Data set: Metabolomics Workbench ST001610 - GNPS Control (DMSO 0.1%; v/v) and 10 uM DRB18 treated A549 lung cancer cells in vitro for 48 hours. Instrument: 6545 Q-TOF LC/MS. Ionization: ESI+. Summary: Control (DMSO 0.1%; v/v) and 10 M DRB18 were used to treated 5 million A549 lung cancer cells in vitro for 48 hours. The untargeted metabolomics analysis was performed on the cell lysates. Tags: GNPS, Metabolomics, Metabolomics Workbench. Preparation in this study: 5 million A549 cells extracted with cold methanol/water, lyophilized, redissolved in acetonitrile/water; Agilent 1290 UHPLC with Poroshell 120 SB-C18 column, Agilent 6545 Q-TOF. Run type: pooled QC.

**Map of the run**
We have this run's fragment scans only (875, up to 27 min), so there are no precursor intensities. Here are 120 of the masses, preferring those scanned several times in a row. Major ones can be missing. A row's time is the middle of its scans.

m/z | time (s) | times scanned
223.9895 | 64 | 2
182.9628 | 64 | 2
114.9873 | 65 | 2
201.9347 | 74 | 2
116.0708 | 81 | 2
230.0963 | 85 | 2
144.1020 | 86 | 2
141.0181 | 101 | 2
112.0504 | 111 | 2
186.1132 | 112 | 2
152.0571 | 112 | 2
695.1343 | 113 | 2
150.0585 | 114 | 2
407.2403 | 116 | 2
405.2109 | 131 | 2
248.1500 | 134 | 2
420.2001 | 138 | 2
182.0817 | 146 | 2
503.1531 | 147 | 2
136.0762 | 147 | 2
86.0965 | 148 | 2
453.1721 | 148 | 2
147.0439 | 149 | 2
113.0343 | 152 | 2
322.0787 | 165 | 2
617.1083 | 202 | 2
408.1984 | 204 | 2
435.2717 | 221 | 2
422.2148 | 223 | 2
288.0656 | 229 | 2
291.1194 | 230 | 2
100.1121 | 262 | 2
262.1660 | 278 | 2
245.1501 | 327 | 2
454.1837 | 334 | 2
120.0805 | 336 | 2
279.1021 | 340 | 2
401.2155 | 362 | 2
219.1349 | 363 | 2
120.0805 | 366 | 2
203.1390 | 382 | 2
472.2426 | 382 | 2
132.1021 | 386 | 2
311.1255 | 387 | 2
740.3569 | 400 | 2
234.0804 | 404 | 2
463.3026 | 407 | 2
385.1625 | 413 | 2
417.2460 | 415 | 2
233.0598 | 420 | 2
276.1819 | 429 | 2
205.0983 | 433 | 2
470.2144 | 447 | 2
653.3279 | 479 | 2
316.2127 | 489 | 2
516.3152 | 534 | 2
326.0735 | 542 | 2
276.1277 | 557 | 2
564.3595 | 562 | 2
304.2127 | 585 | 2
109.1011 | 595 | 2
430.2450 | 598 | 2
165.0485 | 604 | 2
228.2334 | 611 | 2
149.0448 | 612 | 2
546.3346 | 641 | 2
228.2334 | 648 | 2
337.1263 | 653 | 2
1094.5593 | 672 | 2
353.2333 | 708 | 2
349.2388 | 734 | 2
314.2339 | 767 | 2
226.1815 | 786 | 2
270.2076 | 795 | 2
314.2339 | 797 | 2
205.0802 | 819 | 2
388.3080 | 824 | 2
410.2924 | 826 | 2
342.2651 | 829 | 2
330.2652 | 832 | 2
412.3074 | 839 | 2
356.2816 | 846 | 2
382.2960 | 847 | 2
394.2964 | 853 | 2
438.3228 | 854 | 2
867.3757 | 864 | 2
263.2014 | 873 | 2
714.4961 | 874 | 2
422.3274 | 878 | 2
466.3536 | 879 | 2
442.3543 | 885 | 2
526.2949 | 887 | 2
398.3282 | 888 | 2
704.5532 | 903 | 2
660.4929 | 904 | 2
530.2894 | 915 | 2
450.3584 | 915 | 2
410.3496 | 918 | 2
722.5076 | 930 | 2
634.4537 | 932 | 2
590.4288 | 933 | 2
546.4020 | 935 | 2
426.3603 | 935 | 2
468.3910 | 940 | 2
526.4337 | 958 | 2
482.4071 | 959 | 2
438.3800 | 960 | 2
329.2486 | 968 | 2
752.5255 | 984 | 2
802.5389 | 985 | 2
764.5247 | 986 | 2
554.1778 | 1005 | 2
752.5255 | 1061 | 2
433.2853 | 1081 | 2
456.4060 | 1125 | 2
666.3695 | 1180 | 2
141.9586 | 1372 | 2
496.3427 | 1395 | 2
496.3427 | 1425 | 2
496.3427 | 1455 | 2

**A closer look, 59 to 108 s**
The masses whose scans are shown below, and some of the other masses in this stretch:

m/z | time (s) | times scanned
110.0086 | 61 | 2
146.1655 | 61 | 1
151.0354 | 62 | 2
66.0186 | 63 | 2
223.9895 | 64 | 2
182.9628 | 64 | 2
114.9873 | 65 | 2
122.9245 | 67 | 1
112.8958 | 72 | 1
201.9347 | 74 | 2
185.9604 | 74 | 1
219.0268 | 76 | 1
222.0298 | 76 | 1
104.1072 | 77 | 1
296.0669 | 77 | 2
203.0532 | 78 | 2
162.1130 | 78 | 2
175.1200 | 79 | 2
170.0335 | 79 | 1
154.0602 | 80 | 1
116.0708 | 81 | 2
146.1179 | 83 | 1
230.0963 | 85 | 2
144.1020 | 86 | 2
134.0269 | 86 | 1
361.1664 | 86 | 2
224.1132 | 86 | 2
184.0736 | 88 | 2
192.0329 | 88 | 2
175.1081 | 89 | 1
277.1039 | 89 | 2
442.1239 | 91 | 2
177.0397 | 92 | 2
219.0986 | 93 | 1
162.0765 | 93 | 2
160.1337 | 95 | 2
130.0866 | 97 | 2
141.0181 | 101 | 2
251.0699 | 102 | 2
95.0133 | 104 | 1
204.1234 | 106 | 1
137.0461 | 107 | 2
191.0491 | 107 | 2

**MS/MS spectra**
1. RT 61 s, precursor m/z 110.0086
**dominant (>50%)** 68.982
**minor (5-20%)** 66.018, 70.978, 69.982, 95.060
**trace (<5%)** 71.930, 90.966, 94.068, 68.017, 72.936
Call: Reads as inorganic or metal-containing ion. (p = 0.80)

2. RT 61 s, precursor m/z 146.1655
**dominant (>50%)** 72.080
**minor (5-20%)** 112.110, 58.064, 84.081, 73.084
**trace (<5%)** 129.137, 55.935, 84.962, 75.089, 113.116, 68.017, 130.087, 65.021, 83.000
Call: Putatively spermidine (C7H19N3, [M+H]+): NCCCCNCCCN Stereochemistry is not determined. (Organic nitrogen compounds / Organonitrogen compounds).
Peak assignments: m/z 72.080 C4H10N+ (piece *CCCCN); m/z 58.064 C3H8N+ loss of C4H12N2

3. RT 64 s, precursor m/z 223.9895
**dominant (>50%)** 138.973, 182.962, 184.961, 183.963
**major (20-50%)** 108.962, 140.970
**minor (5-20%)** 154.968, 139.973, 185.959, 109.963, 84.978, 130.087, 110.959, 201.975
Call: Reads as inorganic or metal-containing ion. (p = 0.80)

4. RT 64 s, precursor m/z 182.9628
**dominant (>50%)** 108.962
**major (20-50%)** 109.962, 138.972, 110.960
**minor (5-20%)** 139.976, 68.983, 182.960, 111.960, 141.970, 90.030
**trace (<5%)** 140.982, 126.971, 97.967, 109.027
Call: Reads as inorganic or metal-containing ion. (p = 0.80)

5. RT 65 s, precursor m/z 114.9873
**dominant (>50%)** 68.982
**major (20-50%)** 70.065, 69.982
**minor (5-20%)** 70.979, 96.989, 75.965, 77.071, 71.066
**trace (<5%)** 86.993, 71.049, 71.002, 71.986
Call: Reads as inorganic or metal-containing ion. (p = 0.80)

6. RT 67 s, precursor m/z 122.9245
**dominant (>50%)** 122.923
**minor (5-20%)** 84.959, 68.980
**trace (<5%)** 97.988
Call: Reads as inorganic or metal-containing ion. This scan alone may not settle the call. (p = 0.76)

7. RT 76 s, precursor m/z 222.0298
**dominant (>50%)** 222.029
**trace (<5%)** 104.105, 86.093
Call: Tentative composition C5H14KNO4P+. This ion alone may not settle the call.

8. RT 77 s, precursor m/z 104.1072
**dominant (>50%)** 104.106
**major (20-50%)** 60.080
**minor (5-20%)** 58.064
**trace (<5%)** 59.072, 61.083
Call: Best structure, with high confidence: Choline, C[N+](C)(C)CCO (C5H14NO, [M]+). (p = 0.93). Likely class: Organonitrogen compounds.
Peak assignments: m/z 104.106 C5H14NO+ (precursor); m/z 60.080 C3H10N+ protonated trimethylamine; m/z 58.064 C3H8N+ dimethyliminium
Ranked candidates for C5H14NO [M]+: 0.93 Choline, C[N+](C)(C)CCO; 0.07 not listed

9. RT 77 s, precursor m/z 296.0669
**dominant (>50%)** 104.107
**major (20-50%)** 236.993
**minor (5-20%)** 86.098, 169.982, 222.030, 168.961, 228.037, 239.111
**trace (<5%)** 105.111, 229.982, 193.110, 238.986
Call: Neutral losses: C3H9N to 236.993. Candidate ion formulas, none certain: C12H14ClF3NO2+, score 0.17. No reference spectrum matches.

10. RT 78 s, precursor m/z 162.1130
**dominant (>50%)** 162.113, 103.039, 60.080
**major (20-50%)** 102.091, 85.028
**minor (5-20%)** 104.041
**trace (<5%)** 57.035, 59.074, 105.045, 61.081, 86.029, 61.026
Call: Ion formula C7H16NO3+; adduct and structure open. (p = 1.00). Likely class: Organonitrogen compounds.
Peak assignments: m/z 162.113 C7H16NO3+ (precursor); m/z 103.039 C4H7O3+ loss of C3H9N; m/z 102.091 C5H12NO+ loss of C2H4O2; m/z 85.028 C4H5O2+; m/z 60.080 C3H10N+; m/z 57.035 C3H5O+

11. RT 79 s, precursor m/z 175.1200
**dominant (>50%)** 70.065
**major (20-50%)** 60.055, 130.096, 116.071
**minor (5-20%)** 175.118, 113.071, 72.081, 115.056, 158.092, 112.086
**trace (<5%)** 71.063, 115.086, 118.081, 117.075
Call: [M+H]+ of Arginine (C6H14N4O2); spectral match. N=C(N)NCCCC(N)C(=O)O. (Organic acids and derivatives / Carboxylic acids and derivatives).
Peak assignments: m/z 175.118 C6H15N4O2+ (precursor); m/z 158.092 C6H12N3O2+ loss of NH3; m/z 116.071 C5H10NO2+ (piece *CCCC(N)C(=O)O); m/z 72.081 C4H10N+; m/z 70.065 C4H8N+

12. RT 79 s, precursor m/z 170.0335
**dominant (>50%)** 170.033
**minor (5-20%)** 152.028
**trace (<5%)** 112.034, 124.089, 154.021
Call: Tentative composition C4H9KN3O2+. This ion alone may not settle the call.

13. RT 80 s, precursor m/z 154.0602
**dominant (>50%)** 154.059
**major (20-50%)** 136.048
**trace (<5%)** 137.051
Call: Ion C4H9N3NaO2+, likely [M+Na]+ of C4H9N3O2; structure open. (p = 0.86). Likely class: Carboxylic acids and derivatives.
Peak assignments: m/z 154.059 C4H9N3NaO2+ (precursor); m/z 136.048 C4H7N3NaO+ loss of H2O
Ranked candidates for C4H9N3O2 [M+Na]+: 0.22 Creatine, CN(CC(=O)O)C(=N)N; 0.05 2-carbamimidamidopropanoic acid, CC(NC(=N)N)C(=O)O; 0.73 not listed

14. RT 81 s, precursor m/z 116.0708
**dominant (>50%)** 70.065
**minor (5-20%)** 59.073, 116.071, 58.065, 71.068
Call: Ion formula C5H10NO2+; adduct and structure open. (p = 1.00). Likely class: Carboxylic acids and derivatives. May be an in-source fragment.
Peak assignments: m/z 116.071 C5H10NO2+ (precursor); m/z 70.065 C4H8N+ loss of CH2O2; m/z 58.065 C3H8N+ loss of C2H2O2

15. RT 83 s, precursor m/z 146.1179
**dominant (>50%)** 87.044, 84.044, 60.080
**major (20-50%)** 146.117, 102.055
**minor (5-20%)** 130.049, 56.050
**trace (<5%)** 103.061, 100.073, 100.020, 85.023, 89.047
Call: Ion formula C7H16NO2+; adduct and structure open. (p = 1.00).
Peak assignments: m/z 146.117 C7H16NO2+ (precursor); m/z 102.055 C4H8NO2+ loss of C3H8; m/z 87.044 C4H7O2+ loss of C3H9N; m/z 84.044 C4H6NO+; m/z 60.080 C3H10N+ loss of C4H6O2; m/z 56.050 C3H6N+ loss of C4H10O2

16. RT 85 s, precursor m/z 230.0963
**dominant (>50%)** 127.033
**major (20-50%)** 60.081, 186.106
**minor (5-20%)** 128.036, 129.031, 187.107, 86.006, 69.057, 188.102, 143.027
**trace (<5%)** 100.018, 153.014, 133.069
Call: [M]+ of Ergothioneine (C9H16N3O2S); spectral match. C[N+](C)(C)C(Cc1c[nH]c(=S)[nH]1)C(=O)O. Class: Organic acids and derivatives / Carboxylic acids and derivatives.
Peak assignments: m/z 186.106 C8H16N3S+ loss of CO2; m/z 143.027 C5H7N2OS+ loss of C4H9NO; m/z 127.033 C5H7N2S+; m/z 86.006 C3H4NS+; m/z 60.081 C3H10N+ protonated trimethylamine

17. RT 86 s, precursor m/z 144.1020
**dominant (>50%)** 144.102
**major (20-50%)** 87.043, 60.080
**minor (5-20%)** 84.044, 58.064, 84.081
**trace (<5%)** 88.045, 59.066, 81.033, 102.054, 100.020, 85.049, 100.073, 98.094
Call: Ion formula C7H14NO2+; adduct and structure open. (p = 0.98).
Peak assignments: m/z 144.102 C7H14NO2+ (precursor); m/z 102.054 C4H8NO2+ loss of C3H6; m/z 87.043 C4H7O2+ loss of C3H7N; m/z 84.081 C5H10N+ loss of C2H4O2; m/z 84.044 C4H6NO+ loss of C3H8O; m/z 81.033 C5H5O+; m/z 60.080 C3H10N+ loss of C4H4O2
Ranked candidates for C7H14NO2 [M]+: 0.10 2-(1-methylaziridin-1-ium-1-yl)ethyl acetate, CC(=O)OCC[N+]1(C)CC1; 0.04 2-acetyloxyethenyl(trimethyl)azanium, CC(=O)OC=C[N+](C)(C)C; 0.86 not listed

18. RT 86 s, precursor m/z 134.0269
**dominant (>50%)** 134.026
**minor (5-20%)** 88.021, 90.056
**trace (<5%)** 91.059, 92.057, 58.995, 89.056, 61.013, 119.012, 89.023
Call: [M+H]+ of C4H7NO2S; best candidate, uncertain: Thiazolidine-4-carboxylic acid, O=C(O)C1CSCN1. (p = 0.70). Likely class: Carboxylic acids and derivatives.
Peak assignments: m/z 134.026 C4H8NO2S+ (precursor); m/z 90.056 C3H8NO2+ loss of CS; m/z 88.021 C3H6NS+ loss of CH2O2; m/z 58.995 C2H3S+ loss of C2H5NO2
Ranked candidates for C4H7NO2S [M+H]+: 0.70 Thiazolidine-4-carboxylic acid, O=C(O)C1CSCN1; 0.30 not listed

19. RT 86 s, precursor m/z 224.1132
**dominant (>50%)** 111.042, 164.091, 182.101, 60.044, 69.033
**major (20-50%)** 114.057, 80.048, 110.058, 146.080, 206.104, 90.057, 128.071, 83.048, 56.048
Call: Ion formula C8H18NO6+; adduct and structure open. This scan alone may not settle the call.

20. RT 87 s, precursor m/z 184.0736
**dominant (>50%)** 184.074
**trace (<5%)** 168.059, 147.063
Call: Ion formula C5H15NO4P+; adduct and structure open. This scan alone may not settle the call.

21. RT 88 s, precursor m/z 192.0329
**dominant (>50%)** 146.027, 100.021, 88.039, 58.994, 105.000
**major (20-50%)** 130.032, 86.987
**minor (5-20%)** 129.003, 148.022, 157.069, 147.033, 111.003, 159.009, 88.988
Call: [M+H]+ of C6H9NO4S; best candidate, uncertain: 2-methyl-1,3-thiazolidine-2,4-dicarboxylic acid, CC1(C(=O)O)NC(C(=O)O)CS1. (p = 0.59). Likely class: Carboxylic acids and derivatives.
Peak assignments: m/z 146.027 C5H8NO2S+ loss of CH2O2; m/z 130.032 C5H8NOS+ loss of CH2O3; m/z 105.000 C3H5O2S+ loss of C3H5NO2; m/z 100.021 C4H6NS+ loss of C2H4O4; m/z 88.988 C2HO4+; m/z 88.039 C3H6NO2+; m/z 58.994 C2H3S+
Ranked candidates for C6H9NO4S [M+H]+: 0.59 2-methyl-1,3-thiazolidine-2,4-dicarboxylic acid, CC1(C(=O)O)NC(C(=O)O)CS1; 0.06 2-(carboxymethyl)-1,3-thiazolidine-4-carboxylic acid, O=C(O)CC1NC(C(=O)O)CS1; 0.06 thiomorpholine-3,5-dicarboxylic acid, O=C(O)C1CSCC(C(=O)O)N1; 0.05 thiomorpholine-2,5-dicarboxylic acid, O=C(O)C1CSC(C(=O)O)CN1; 0.04 2-methyl-1,3-thiazolidine-2,5-dicarboxylic acid, CC1(C(=O)O)NCC(C(=O)O)S1; 0.20 not listed

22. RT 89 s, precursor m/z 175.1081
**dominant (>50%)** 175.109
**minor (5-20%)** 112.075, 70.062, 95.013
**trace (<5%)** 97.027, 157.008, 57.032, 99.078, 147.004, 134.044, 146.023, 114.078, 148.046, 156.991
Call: Ion C7H15N2O3+, likely [M+H]+ of C7H14N2O3; structure open.

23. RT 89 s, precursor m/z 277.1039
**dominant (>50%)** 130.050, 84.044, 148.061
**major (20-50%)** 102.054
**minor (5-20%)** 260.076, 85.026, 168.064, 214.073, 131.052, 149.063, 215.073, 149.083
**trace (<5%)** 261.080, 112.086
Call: Level 2: .gamma.-Glutamyl-L-glutamic Acid | C10H16N2O7 | [M+H]+ | NC(CCC(=O)NC(CCC(=O)O)C(=O)O)C(=O)O. Class: Organic acids and derivatives > Carboxylic acids and derivatives.
Peak assignments: m/z 260.076 C10H14NO7+ loss of NH3; m/z 148.061 C5H10NO4+ (piece *NC(CCC(=O)O)C(=O)O); m/z 130.050 C5H8NO3+ (piece *C(=O)CCC(N)C(=O)O); m/z 102.054 C4H8NO2+ (piece *CCC(N)C(=O)O); m/z 84.044 C4H6NO+

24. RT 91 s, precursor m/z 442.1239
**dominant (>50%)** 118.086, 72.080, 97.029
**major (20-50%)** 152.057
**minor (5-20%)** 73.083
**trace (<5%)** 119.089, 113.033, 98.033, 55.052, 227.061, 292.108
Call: Fragments with one fitting formula: 118.086 C5H12NO2+, 97.029 C5H5O2+, 72.080 C4H10N+. Candidate ion formulas, none certain: C25H20N3O3S+, score 0.16; C19H21N3NaO8+, score 0.09. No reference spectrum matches.

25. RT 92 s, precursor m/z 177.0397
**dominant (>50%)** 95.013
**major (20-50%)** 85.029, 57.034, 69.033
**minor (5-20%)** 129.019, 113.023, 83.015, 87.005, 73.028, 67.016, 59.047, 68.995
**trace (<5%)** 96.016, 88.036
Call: [M+H]+, C6H8O6, O=C1OC(C(O)CO)C(O)=C1O, Ascorbic acid [level 2] The isomer OCC(O)c1oc(O)c(O)c1O fits about as well. Compound class: Organoheterocyclic compounds / Dihydrofurans.
Peak assignments: m/z 129.019 C5H5O4+ loss of CH4O2; m/z 113.023 C5H5O3+ loss of CH2O2 + H2O; m/z 95.013 C5H3O2+; m/z 85.029 C4H5O2+ loss of C2H4O4; m/z 73.028 C3H5O2+; m/z 69.033 C4H5O+; m/z 57.034 C3H5O+

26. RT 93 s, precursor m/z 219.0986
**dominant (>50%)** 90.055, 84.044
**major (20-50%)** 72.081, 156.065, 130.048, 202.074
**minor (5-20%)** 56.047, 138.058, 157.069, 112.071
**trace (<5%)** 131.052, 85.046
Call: [M+H]+ of C8H14N2O5; best candidate, uncertain: CC(NC(=O)CCC(N)C(=O)O)C(=O)O. (p = 0.66). Likely class: Carboxylic acids and derivatives.
Peak assignments: m/z 156.065 C7H10NO3+ loss of CH5NO2; m/z 90.055 C3H8NO2+; m/z 84.044 C4H6NO+; m/z 72.081 C4H10N+
Ranked candidates for C8H14N2O5 [M+H]+: 0.66 CC(NC(=O)CCC(N)C(=O)O)C(=O)O; 0.34 not listed

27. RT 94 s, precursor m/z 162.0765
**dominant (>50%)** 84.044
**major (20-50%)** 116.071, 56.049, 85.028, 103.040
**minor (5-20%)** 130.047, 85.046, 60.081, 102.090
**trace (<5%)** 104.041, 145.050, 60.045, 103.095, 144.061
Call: Formula C6H11NO4, ion [M+H]+. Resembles Glutamic acid gamma methyl ester (COC(=O)CCC(N)C(=O)O) but not peak for peak; possibly an isomer.
Peak assignments: m/z 145.050 C6H9O4+ loss of NH3; m/z 116.071 C5H10NO2+ loss of CH2O2; m/z 103.040 C4H7O3+ loss of C2H5NO; m/z 85.028 C4H5O2+ loss of C2H7NO2; m/z 84.044 C4H6NO+ loss of C2H6O3; m/z 56.049 C3H6N+

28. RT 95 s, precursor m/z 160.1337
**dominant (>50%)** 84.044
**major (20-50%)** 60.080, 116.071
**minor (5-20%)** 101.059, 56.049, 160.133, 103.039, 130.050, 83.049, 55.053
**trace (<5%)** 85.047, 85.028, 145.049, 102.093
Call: Ion formula C8H18NO2+; adduct and structure open. (p = 1.00).
Peak assignments: m/z 160.133 C8H18NO2+ (precursor); m/z 116.071 C5H10NO2+ loss of C3H8; m/z 101.059 C5H9O2+ loss of C3H9N; m/z 84.044 C4H6NO+; m/z 83.049 C5H7O+; m/z 60.080 C3H10N+; m/z 56.049 C3H6N+; m/z 55.053 C4H7+

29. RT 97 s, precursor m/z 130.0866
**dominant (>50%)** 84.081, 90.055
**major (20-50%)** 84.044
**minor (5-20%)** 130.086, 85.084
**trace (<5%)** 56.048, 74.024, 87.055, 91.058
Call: Ion C6H12NO2+, likely [M+H]+ of C6H11NO2; structure open. (p = 0.97). Likely class: Carboxylic acids and derivatives.
Peak assignments: m/z 130.086 C6H12NO2+ (precursor); m/z 90.055 C3H8NO2+ loss of C3H4; m/z 84.081 C5H10N+ loss of CH2O2; m/z 84.044 C4H6NO+ loss of C2H6O; m/z 74.024 C2H4NO2+ loss of C4H8; m/z 56.048 C3H6N+ loss of C3H6O2
Ranked candidates for C6H11NO2 [M+H]+: 0.18 Pipecolic acid, O=C(O)C1CCCCN1; 0.03 2-imino-3-methylpentanoic acid, CCC(C)C(=N)C(=O)O; 0.03 2-iminohexanoic acid, CCCCC(=N)C(=O)O; 0.76 not listed

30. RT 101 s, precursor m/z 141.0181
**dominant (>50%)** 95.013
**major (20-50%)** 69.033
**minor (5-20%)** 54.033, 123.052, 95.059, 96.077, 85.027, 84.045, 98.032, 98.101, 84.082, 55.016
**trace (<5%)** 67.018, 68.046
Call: Ion C6H5O4+, likely [M+H]+ of C6H4O4; structure open. (p = 0.85).
Peak assignments: m/z 95.013 C5H3O2+ loss of CH2O2; m/z 69.033 C4H5O+ loss of C2O3; m/z 67.018 C4H3O+ loss of C2H2O3

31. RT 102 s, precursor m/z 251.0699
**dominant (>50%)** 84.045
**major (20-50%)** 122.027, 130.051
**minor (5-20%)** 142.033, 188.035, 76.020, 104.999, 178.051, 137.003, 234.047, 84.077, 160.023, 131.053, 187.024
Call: [M+H]+ of C8H14N2O5S; best candidate, uncertain: gamma-Glutamylcysteine, NC(CCC(=O)NC(CS)C(=O)O)C(=O)O. (p = 0.53). Likely class: Carboxylic acids and derivatives. This scan alone may not settle the call.
Peak assignments: m/z 160.023 C5H6NO5+ loss of C3H9NS; m/z 142.033 C6H8NOS+; m/z 122.027 C3H8NO2S+; m/z 84.045 C4H6NO+; m/z 76.020 C2H6NS+
Ranked candidates for C8H14N2O5S [M+H]+: 0.53 gamma-Glutamylcysteine, NC(CCC(=O)NC(CS)C(=O)O)C(=O)O; 0.08 glutamylcysteine, NC(CCC(=O)O)C(=O)NC(CS)C(=O)O; 0.39 not listed

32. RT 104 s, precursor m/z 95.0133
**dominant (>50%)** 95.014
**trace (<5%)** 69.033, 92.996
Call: Tentative composition C5H3O2+. May be an in-source fragment.

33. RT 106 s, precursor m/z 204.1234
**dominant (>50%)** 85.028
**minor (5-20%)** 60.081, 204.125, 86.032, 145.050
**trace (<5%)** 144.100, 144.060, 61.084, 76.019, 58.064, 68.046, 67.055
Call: [M]+ of Acetylcarnitine (C9H18NO4); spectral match. CC(=O)OC(CC(=O)O)C[N+](C)(C)C In shorthand, CAR 2:0. Belongs to Lipids and lipid-like molecules > Fatty Acyls.
Peak assignments: m/z 204.125 C9H18NO4+ (precursor); m/z 145.050 C6H9O4+ (piece *CC(CC(=O)O)OC(C)=O); m/z 85.028 C4H5O2+ acylcarnitine marker; m/z 60.081 C3H10N+ protonated trimethylamine

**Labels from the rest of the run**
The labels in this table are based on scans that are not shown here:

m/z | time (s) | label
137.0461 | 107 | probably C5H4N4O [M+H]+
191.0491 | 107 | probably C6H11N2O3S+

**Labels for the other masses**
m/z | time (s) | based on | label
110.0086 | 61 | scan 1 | probably an inorganic or metal-containing ion
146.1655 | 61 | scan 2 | putatively spermidine, C7H19N3 [M+H]+
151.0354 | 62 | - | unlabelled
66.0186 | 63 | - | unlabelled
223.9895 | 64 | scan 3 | probably an inorganic or metal-containing ion
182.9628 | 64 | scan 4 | probably an inorganic or metal-containing ion
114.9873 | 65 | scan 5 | probably an inorganic or metal-containing ion
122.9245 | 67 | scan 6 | probably an inorganic or metal-containing ion
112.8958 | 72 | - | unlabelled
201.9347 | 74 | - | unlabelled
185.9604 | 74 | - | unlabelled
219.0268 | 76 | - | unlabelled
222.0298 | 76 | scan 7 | tentatively C5H14KNO4P+
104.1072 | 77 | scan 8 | Choline, C5H14NO [M]+
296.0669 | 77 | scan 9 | unlabelled
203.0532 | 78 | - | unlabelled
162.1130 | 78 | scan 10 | C7H16NO3+
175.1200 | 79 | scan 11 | putatively Arginine, C6H14N4O2 [M+H]+
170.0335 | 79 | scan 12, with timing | probably [M+K]+ of the molecule that gives 154.0602 (C4H9N3O2)
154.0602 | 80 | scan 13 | probably C4H9N3O2 [M+Na]+
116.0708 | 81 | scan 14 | C5H10NO2+
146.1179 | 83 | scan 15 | C7H16NO2+
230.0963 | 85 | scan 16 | putatively Ergothioneine, C9H16N3O2S [M]+
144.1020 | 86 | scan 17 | C7H14NO2+
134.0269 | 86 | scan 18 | tentatively Thiazolidine-4-carboxylic acid, C4H7NO2S [M+H]+
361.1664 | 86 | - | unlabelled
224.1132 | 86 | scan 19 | probably C8H18NO6+
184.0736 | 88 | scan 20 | probably C5H15NO4P+
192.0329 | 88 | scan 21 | tentatively 2-methyl-1,3-thiazolidine-2,4-dicarboxylic acid, C6H9NO4S [M+H]+
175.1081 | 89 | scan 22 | probably C7H14N2O3 [M+H]+
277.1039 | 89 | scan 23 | putatively .gamma.-Glutamyl-L-glutamic Acid, C10H16N2O7 [M+H]+
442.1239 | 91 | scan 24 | unlabelled
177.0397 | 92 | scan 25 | putatively Ascorbic acid or an isomer, C6H8O6 [M+H]+
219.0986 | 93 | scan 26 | tentatively CC(NC(=O)CCC(N)C(=O)O)C(=O)O, C8H14N2O5 [M+H]+
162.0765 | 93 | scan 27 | tentatively Glutamic acid gamma methyl ester or an isomer, C6H11NO4 [M+H]+
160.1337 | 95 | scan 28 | C8H18NO2+
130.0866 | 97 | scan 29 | probably C6H11NO2 [M+H]+
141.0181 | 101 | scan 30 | probably C6H4O4 [M+H]+
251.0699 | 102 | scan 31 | tentatively gamma-Glutamylcysteine, C8H14N2O5S [M+H]+
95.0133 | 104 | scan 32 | tentatively C5H3O2+
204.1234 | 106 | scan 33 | putatively Acetylcarnitine, C9H18NO4 [M]+

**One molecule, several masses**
- At 80 s, 2 masses probably come from one molecule, C4H9N3O2: 154.0602 [M+Na]+ and 170.0335 [M+K]+.